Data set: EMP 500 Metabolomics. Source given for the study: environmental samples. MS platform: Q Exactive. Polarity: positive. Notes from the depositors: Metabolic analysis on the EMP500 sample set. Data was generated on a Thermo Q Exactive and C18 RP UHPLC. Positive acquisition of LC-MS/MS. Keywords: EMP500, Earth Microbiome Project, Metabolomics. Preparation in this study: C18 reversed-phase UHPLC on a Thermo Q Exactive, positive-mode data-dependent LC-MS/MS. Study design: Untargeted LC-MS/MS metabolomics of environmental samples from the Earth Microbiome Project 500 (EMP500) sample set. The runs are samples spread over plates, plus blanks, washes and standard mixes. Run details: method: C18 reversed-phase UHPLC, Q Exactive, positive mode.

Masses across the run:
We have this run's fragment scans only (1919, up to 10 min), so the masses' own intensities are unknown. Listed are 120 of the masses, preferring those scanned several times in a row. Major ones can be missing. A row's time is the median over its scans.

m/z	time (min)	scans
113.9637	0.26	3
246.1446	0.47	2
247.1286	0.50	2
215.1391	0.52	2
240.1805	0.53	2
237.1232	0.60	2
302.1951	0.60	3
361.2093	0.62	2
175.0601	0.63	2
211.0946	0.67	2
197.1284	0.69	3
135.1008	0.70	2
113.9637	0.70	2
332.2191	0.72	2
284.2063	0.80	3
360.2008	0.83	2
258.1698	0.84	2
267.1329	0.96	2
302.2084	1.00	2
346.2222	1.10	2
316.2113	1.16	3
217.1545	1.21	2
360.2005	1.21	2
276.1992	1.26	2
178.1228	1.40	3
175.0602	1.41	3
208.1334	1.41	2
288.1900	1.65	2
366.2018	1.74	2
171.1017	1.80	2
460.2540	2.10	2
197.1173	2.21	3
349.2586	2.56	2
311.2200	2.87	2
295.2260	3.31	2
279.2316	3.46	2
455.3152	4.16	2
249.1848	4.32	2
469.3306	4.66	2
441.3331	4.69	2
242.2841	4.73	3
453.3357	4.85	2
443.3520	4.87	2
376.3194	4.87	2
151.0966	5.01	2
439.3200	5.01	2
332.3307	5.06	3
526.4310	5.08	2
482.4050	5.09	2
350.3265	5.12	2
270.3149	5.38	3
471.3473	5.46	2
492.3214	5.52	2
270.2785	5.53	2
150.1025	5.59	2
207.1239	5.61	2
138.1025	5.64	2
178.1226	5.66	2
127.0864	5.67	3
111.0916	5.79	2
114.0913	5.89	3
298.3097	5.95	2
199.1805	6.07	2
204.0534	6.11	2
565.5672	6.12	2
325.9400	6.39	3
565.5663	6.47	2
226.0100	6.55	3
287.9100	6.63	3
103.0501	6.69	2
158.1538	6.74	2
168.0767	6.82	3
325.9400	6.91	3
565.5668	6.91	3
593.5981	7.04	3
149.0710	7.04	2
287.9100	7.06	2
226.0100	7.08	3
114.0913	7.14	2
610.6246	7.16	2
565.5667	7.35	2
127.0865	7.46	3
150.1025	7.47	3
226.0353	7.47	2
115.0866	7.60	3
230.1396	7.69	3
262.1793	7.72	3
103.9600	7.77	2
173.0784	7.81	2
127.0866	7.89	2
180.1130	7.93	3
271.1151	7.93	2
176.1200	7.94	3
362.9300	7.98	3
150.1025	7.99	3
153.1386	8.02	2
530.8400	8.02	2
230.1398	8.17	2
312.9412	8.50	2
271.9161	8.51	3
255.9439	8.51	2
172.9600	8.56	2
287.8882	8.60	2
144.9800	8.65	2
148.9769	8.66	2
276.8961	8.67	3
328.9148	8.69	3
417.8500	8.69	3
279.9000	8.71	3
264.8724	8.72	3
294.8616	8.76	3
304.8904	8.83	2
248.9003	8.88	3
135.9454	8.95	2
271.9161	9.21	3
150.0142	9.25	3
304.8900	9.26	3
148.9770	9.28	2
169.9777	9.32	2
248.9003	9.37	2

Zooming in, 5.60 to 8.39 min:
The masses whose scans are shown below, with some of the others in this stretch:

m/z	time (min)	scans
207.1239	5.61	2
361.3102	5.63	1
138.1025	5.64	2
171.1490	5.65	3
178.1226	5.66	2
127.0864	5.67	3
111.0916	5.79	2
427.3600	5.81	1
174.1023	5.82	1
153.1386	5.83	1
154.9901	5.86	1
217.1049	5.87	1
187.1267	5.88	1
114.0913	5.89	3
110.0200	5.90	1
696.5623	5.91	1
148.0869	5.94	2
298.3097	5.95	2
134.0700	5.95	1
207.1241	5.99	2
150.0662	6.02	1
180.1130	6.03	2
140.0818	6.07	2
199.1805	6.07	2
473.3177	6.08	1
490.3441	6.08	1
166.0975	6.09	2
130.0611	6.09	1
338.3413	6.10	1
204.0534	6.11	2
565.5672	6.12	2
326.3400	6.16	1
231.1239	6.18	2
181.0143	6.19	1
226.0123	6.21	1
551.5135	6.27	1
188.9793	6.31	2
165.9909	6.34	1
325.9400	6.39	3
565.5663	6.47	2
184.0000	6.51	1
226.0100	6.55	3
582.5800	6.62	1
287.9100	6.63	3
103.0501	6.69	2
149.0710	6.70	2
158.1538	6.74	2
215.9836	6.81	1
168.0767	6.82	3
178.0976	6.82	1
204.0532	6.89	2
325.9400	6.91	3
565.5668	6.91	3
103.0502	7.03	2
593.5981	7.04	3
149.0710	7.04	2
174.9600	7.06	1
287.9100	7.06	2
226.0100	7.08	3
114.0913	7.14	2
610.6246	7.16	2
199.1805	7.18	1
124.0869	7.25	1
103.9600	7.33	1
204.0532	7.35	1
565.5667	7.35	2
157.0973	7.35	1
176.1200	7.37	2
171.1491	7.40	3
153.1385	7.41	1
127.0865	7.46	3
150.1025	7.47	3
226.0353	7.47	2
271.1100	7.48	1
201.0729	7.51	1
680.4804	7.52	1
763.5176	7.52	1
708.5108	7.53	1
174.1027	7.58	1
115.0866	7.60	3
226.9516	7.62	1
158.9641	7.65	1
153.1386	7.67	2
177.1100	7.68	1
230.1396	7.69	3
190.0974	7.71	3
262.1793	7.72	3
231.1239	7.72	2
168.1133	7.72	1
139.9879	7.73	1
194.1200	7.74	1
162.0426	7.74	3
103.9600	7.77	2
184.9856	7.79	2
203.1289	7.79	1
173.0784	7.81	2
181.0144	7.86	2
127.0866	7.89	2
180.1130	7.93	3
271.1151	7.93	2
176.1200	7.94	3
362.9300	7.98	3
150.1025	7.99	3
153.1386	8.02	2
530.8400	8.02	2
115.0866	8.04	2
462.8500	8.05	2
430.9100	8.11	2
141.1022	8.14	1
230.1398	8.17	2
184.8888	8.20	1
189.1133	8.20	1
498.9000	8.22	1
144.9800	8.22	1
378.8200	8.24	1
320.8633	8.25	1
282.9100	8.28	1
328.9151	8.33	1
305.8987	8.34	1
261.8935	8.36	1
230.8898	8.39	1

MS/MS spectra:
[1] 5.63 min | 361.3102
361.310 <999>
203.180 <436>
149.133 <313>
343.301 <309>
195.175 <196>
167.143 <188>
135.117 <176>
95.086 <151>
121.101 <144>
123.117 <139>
The ion is C24H41O2+. Estimated probability 0.99.

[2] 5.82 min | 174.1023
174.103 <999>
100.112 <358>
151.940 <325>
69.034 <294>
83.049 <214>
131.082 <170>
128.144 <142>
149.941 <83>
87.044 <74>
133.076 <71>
Small ions: 133.076 C8H9N2+. No formula scored well. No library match.

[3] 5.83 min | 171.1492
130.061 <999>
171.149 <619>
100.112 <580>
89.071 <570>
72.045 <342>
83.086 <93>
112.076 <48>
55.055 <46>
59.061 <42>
Assigned product ions: 100.112 C6H14N+, 89.071 C3H9N2O+, 83.086 C6H11+, 72.045 C3H6NO+. C9H19N2O+; most likely C9H18N2O as [M+H]+. No structure assigned. Estimated probability 0.92.

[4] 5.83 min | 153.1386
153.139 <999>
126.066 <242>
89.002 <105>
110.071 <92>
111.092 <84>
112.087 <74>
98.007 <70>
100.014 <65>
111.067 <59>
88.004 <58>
Neutral losses: C3H6 to 111.092. Ion formula probably C9H17N2+. This scan alone may not settle the call.

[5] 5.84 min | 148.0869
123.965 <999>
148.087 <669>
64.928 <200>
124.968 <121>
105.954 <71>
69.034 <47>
The ion is C8H10N3+. This scan alone may not settle the call. Much of the strong signal is not assigned to this ion.

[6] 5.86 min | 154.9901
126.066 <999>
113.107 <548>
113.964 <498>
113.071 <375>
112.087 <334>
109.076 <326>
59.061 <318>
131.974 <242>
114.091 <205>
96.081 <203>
Likely iron adduct ion: FeC4H7N2O+. Estimated probability 0.93.

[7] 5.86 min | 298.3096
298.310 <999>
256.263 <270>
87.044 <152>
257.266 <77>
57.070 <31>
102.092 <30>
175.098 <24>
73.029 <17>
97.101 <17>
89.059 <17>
Neutral losses: C3H6 to 256.263. Ion formula probably C19H40NO+. This scan alone may not settle the call. Estimated probability 0.86.
Possible structures for C19H39NO [M+H]+ (probability): Tridemorph, CCCCCCCCCCCCCN1CC(C)OC(C)C1: 0.24; N-octadecylformamide, CCCCCCCCCCCCCCCCCCNC=O: 0.04; nonadecanamide, CCCCCCCCCCCCCCCCCCC(N)=O: 0.03; not listed: 0.69

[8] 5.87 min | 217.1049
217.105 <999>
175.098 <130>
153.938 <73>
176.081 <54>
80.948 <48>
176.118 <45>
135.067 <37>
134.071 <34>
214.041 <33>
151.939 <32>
Reads as inorganic or metal-containing ion. This scan alone may not settle the call. Estimated probability 0.78.

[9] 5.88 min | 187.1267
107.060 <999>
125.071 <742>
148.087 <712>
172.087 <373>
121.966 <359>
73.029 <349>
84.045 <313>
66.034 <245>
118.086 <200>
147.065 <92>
No formula scored well. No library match.

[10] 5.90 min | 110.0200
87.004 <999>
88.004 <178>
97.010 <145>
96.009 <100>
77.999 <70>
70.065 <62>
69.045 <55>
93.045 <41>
No formula scored well. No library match.

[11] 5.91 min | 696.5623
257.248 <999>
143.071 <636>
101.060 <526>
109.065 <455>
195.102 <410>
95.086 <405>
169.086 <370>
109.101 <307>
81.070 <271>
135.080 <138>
C38H74N5O6+; most likely C38H70N4O6 as [M+NH4]+. No structure assigned. This scan alone may not settle the call. Estimated probability 0.78.

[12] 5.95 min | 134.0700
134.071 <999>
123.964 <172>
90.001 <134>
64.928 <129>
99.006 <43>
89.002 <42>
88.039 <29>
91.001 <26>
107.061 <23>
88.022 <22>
Small ions: 107.061 C6H7N2+, 88.039 C3H6NO2+. No formula scored well. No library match.

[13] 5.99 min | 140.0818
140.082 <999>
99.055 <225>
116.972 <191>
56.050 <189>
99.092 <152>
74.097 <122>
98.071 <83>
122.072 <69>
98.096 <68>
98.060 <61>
The ion is C6H10N3O+. Estimated probability 0.99.

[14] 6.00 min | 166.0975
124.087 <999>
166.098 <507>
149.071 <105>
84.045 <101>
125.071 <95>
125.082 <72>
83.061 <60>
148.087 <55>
C8H12N3O+; most likely C8H11N3O as [M+H]+. No structure assigned. Estimated probability 0.88.
Possible structures for C8H11N3O [M+H]+ (probability): N-(2,5-dimethylpyrimidin-4-yl)acetamide, CC(=O)Nc1nc(C)ncc1C (in silico): 0.09; CC(=O)Nc1cnc(C)nc1C (in silico): 0.04; CC(=O)Nc1nc(C)cnc1C (in silico): 0.04; not listed: 0.83

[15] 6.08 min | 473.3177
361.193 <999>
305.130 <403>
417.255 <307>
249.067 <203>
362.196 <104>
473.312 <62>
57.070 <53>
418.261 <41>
Fragment formulas: 417.255 C25H38O3P+, 361.193 C21H30O3P+, 305.130 C17H22O3P+, 249.067 C13H14O3P+, 57.070 C4H9+. C29H46O3P+; most likely C29H45O3P as [M+H]+. No structure assigned. Estimated probability 0.94. Class: Benzene and substituted derivatives.
Possible structures for C29H45O3P [M+H]+ (probability): CC(C)(C)c1ccc(OP(C)(=O)Oc2ccc(C(C)(C)C)cc2C(C)(C)C)c(C(C)(C)C)c1: 0.25; bis(2,4-ditert-butylphenyl) methyl phosphite, COP(Oc1ccc(C(C)(C)C)cc1C(C)(C)C)Oc1ccc(C(C)(C)C)cc1C(C)(C)C: 0.14; Cc1cc(C(C)(C)C)c(OP(O)Oc2ccc(C(C)(C)C)cc2C(C)(C)C)c(C(C)(C)C)c1: 0.11; not listed: 0.50

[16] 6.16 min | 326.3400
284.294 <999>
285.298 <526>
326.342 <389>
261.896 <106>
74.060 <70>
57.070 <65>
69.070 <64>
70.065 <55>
The ion is C21H44NO+. Estimated probability 0.98.

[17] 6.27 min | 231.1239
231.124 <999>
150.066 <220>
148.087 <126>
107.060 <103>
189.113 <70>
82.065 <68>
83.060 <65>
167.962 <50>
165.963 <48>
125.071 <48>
Fragment formulas: 150.066 C7H8N3O+, 148.087 C8H10N3+. C12H15N4O+; most likely C12H14N4O as [M+H]+. No structure assigned. Estimated probability 0.95.
Possible structures for C12H14N4O [M+H]+ (probability): Cc1cc(-n2c(C)nc(C)cc2=O)nc(C)n1 (in silico): 0.06; Cc1cc(N2N=C(C3CC3)CC2=O)nc(C)n1: 0.04; not listed: 0.90

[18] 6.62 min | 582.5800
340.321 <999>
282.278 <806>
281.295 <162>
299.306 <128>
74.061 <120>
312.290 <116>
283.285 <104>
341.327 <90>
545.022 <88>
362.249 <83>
Small ions: 74.061 C3H8NO+. Ranked ion formulas (unconfirmed): C37H76NO3+, score 0.26. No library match.

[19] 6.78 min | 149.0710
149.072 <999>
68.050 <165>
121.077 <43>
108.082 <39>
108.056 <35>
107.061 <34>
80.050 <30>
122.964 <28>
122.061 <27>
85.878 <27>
Fragment formulas: 121.077 C7H9N2+, 68.050 C4H6N+. The ion is C8H9N2O+. Estimated probability 1.00.

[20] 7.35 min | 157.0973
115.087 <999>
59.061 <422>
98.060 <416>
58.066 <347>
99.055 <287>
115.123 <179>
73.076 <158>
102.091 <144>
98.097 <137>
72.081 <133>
Assigned ions: 115.087 C5H11N2O+, 98.060 C5H8NO+, 59.061 C2H7N2+. The ion is C7H13N2O2+. Estimated probability 0.99.

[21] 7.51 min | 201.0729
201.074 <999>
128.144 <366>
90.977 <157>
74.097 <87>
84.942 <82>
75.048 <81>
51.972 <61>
Ion formula probably C7H14NaO5+. This scan alone may not settle the call.

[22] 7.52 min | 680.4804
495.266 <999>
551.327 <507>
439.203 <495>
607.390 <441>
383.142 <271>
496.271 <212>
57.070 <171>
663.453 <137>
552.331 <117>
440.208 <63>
Neutral losses: NH3 to 663.453. [M+NH4]+ of C42H63O4P, probably Tris(2,4-di-tert-butylphenyl)phosphate, CC(C)(C)c1ccc(OP(=O)(Oc2ccc(C(C)(C)C)cc2C(C)(C)C)Oc2ccc(C(C)(C)C)cc2C(C)(C)C)c(C(C)(C)C)c1. Estimated probability 0.86. Class: Organic phosphoric acids and derivatives.
Possible structures for C42H63O4P [M+NH4]+ (probability): Tris(2,4-di-tert-butylphenyl)phosphate, CC(C)(C)c1ccc(OP(=O)(Oc2ccc(C(C)(C)C)cc2C(C)(C)C)Oc2ccc(C(C)(C)C)cc2C(C)(C)C)c(C(C)(C)C)c1: 0.86; not listed: 0.14

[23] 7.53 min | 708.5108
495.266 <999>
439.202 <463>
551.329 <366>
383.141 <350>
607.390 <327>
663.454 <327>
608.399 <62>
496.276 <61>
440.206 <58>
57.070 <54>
Neutral losses: C2H7N to 663.454. Small ions: 57.070 C4H9+. No formula scored well. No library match.

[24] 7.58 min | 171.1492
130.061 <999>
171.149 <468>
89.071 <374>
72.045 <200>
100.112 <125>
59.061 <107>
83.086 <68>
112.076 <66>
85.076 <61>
C9H19N2O+; most likely C9H18N2O as [M+H]+. No structure assigned.

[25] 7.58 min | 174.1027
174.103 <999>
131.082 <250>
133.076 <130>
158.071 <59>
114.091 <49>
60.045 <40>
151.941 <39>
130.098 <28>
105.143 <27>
Ion formula probably C10H12N3+. Possibly formed in the source.

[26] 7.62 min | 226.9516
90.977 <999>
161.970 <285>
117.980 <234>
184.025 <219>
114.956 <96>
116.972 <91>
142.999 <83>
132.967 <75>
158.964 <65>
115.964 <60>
Reads as salt cluster ion. Estimated probability 0.80.

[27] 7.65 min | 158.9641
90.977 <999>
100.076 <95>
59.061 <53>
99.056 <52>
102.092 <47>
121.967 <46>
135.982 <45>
No formula scored well. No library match.

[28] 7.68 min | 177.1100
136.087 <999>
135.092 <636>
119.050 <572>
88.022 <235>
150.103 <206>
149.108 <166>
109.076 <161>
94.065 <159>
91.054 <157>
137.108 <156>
Small ions: 109.076 C6H9N2+, 94.065 C6H8N+. No formula scored well. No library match.

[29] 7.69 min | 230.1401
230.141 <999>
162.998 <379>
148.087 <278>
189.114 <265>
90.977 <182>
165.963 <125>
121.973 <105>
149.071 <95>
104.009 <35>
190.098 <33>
Ion formula probably C12H16N5+. This scan alone may not settle the call.

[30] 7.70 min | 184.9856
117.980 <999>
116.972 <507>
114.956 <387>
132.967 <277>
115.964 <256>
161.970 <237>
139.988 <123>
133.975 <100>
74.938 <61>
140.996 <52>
Reads as inorganic or metal-containing ion. Estimated probability 0.80.

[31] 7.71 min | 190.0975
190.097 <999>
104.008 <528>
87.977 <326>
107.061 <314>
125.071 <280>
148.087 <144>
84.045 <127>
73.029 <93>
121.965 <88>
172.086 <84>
Neutral losses: H2O to 172.086, C2H2O to 148.087. Assigned product ions: 125.071 C6H9N2O+, 107.061 C6H7N2+. Ion formula probably C10H12N3O+.

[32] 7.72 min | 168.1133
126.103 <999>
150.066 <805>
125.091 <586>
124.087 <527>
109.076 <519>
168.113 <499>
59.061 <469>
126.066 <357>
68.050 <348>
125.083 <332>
Neutral losses: C2H2O to 126.103, C3H6 to 126.066. Fragment formulas: 126.103 C6H12N3+, 124.087 C6H10N3+, 109.076 C6H9N2+. Ion formula probably C8H14N3O+. Estimated probability 0.59.

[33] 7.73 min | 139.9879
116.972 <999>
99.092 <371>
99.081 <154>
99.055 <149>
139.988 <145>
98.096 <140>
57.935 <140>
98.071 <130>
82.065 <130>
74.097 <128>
No formula scored well. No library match.

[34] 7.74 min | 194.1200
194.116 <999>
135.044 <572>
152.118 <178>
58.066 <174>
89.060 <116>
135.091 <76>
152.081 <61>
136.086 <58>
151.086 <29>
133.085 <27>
Small ions: 89.060 C4H9O2+, 58.066 C3H8N+. No formula scored well. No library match.

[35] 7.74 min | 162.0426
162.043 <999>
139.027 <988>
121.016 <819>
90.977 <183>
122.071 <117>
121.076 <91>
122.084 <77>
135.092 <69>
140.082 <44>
No formula scored well. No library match.

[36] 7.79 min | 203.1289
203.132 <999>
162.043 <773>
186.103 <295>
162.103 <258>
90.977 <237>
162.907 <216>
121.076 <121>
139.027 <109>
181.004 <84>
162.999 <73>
Neutral losses: NH3 to 186.103. Small ions: 162.103 C9H12N3+, 121.076 C7H9N2+. No formula scored well. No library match.

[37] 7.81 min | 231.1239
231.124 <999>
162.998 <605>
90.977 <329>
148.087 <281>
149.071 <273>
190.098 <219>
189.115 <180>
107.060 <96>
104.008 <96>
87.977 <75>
Neutral losses: C2H2O to 189.115. The ion is C12H15N4O+. This scan alone may not settle the call. Estimated probability 0.97.

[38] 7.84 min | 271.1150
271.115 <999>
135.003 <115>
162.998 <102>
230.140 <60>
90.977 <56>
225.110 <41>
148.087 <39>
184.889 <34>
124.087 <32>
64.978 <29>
Reads as inorganic or metal-containing ion. This scan alone may not settle the call. Estimated probability 0.78.

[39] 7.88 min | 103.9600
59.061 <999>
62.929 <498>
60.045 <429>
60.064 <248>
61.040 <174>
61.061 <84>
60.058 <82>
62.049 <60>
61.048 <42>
No formula scored well. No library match.

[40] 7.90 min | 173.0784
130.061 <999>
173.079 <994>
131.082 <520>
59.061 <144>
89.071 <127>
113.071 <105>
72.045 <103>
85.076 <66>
Small ions: 131.082 C5H11N2O2+, 113.071 C5H9N2O+. No formula scored well. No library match.

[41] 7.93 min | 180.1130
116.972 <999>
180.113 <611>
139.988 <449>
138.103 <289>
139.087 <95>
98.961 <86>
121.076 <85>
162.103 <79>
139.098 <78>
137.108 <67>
Neutral losses: C2H2O to 138.103. C9H14N3O+; most likely C9H13N3O as [M+H]+. No structure assigned. Much of the strong signal is not assigned to this ion.

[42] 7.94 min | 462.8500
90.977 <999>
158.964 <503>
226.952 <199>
Likely salt cluster ion: C4H8O10Cl2Na6K+. Estimated probability 0.87.

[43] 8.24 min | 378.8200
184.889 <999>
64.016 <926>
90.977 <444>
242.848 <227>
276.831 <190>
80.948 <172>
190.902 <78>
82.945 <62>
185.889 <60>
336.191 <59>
Reads as inorganic or metal-containing ion. Estimated probability 0.80.

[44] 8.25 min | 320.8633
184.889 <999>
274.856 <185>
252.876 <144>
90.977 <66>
Reads as inorganic or metal-containing ion. Estimated probability 0.80.

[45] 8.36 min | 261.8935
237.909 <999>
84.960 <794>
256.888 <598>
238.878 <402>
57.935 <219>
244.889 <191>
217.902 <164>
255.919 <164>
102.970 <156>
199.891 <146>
Reads as inorganic or metal-containing ion. Estimated probability 0.80.

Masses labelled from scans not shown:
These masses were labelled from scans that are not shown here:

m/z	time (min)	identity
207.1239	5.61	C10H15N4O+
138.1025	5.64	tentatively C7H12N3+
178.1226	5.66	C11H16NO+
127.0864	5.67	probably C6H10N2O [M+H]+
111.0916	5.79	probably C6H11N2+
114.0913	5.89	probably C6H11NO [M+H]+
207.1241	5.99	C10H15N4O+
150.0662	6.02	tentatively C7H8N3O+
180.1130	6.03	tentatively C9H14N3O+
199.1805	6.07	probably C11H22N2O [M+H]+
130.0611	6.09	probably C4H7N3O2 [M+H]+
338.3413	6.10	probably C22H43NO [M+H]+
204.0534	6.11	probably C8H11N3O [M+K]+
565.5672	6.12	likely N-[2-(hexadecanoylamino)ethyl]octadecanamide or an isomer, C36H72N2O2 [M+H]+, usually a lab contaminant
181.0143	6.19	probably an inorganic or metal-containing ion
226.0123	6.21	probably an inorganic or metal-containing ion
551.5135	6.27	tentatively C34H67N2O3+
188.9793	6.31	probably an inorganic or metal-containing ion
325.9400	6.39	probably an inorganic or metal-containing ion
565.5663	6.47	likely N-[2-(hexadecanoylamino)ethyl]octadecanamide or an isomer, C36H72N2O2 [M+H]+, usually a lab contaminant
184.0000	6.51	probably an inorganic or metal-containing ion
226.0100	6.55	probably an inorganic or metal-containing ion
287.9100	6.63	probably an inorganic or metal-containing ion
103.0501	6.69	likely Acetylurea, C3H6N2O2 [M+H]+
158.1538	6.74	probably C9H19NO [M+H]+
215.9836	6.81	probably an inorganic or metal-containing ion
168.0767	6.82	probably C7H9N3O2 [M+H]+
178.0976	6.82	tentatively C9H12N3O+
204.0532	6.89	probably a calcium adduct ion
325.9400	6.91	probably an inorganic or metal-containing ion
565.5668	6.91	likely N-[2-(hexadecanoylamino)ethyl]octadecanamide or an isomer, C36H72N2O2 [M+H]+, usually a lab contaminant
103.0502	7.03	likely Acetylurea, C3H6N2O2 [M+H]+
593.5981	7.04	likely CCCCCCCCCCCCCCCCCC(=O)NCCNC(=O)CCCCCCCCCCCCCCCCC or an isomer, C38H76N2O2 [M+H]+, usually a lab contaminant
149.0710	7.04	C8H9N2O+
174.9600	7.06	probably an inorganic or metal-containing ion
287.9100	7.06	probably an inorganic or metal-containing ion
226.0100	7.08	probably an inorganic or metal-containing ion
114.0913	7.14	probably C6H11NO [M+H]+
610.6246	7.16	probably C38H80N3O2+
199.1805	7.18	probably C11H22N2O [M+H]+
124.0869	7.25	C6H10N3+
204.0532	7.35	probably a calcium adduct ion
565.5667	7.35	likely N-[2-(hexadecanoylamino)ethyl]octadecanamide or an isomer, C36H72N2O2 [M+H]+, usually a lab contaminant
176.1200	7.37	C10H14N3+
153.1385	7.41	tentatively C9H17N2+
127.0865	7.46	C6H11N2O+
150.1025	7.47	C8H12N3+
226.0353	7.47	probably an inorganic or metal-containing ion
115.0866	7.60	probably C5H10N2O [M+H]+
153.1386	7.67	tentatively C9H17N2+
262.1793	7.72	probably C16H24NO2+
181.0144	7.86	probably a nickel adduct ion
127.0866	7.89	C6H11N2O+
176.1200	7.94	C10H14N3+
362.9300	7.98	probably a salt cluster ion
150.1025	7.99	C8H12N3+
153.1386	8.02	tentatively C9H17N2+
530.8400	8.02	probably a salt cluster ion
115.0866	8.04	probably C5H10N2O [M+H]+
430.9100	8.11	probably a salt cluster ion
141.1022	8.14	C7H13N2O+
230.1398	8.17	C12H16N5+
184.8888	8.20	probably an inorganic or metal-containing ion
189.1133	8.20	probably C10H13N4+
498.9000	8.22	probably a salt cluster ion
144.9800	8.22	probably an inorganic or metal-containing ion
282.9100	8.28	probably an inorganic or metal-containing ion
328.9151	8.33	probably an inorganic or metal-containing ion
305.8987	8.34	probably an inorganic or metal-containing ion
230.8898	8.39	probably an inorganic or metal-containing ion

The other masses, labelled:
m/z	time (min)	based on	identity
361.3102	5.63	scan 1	C24H41O2+
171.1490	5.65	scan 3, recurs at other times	probably C9H18N2O [M+H]+ (perhaps background, or a peak's tail)
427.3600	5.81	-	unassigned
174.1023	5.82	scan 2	unassigned
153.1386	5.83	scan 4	tentatively C9H17N2+
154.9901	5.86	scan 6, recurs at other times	probably an iron adduct ion (perhaps background, or a peak's tail)
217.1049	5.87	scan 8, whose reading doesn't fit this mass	unassigned
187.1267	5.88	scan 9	unassigned
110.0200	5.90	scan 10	unassigned
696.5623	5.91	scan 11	probably C38H70N4O6 [M+NH4]+
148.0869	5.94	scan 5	probably C8H10N3+ (the spectrum may be mixed)
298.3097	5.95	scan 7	tentatively C19H40NO+
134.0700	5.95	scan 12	unassigned
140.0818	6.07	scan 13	C6H10N3O+
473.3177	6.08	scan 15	probably C29H45O3P [M+H]+
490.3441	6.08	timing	probably [M+NH4]+ of the molecule that gives 473.3177 (C29H45O3P)
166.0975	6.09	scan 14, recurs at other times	probably C8H11N3O [M+H]+ (perhaps background, or a peak's tail)
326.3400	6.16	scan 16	C21H44NO+
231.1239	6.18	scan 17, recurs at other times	probably C12H14N4O [M+H]+ (perhaps background, or a peak's tail)
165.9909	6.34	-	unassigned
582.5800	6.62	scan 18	unassigned
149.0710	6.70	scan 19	C8H9N2O+
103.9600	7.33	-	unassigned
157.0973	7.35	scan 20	C7H13N2O2+
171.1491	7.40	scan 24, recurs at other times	probably C9H18N2O [M+H]+ (perhaps background, or a peak's tail)
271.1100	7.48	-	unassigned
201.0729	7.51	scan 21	tentatively C7H14NaO5+
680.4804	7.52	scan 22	likely Tris(2,4-di-tert-butylphenyl)phosphate, C42H63O4P [M+NH4]+, usually a lab contaminant
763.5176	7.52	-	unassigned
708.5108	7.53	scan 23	unassigned
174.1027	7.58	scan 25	tentatively C10H12N3+
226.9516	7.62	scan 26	probably a salt cluster ion
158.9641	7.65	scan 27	unassigned
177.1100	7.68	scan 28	unassigned
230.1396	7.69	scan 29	tentatively C12H16N5+
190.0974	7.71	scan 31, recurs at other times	tentatively C10H12N3O+ (perhaps background, or a peak's tail)
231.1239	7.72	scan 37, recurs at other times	probably C12H15N4O+ (perhaps background, or a peak's tail)
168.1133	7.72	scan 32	tentatively C8H14N3O+
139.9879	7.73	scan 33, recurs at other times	unassigned (perhaps background, or a peak's tail)
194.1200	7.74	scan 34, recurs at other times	unassigned (perhaps background, or a peak's tail)
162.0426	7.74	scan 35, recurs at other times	unassigned (perhaps background, or a peak's tail)
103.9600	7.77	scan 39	unassigned
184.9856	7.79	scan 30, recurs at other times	probably an inorganic or metal-containing ion (perhaps background, or a peak's tail)
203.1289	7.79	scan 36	unassigned
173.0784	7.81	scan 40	unassigned
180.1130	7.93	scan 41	probably C9H13N3O [M+H]+ (the spectrum may be mixed)
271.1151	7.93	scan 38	probably an inorganic or metal-containing ion
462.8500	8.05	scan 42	probably a salt cluster ion
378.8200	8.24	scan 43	probably an inorganic or metal-containing ion
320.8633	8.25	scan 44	probably an inorganic or metal-containing ion
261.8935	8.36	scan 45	probably an inorganic or metal-containing ion

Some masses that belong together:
- At 6.08 min, 2 masses probably come from one molecule, C29H45O3P: 473.3177 [M+H]+ and 490.3441 [M+NH4]+.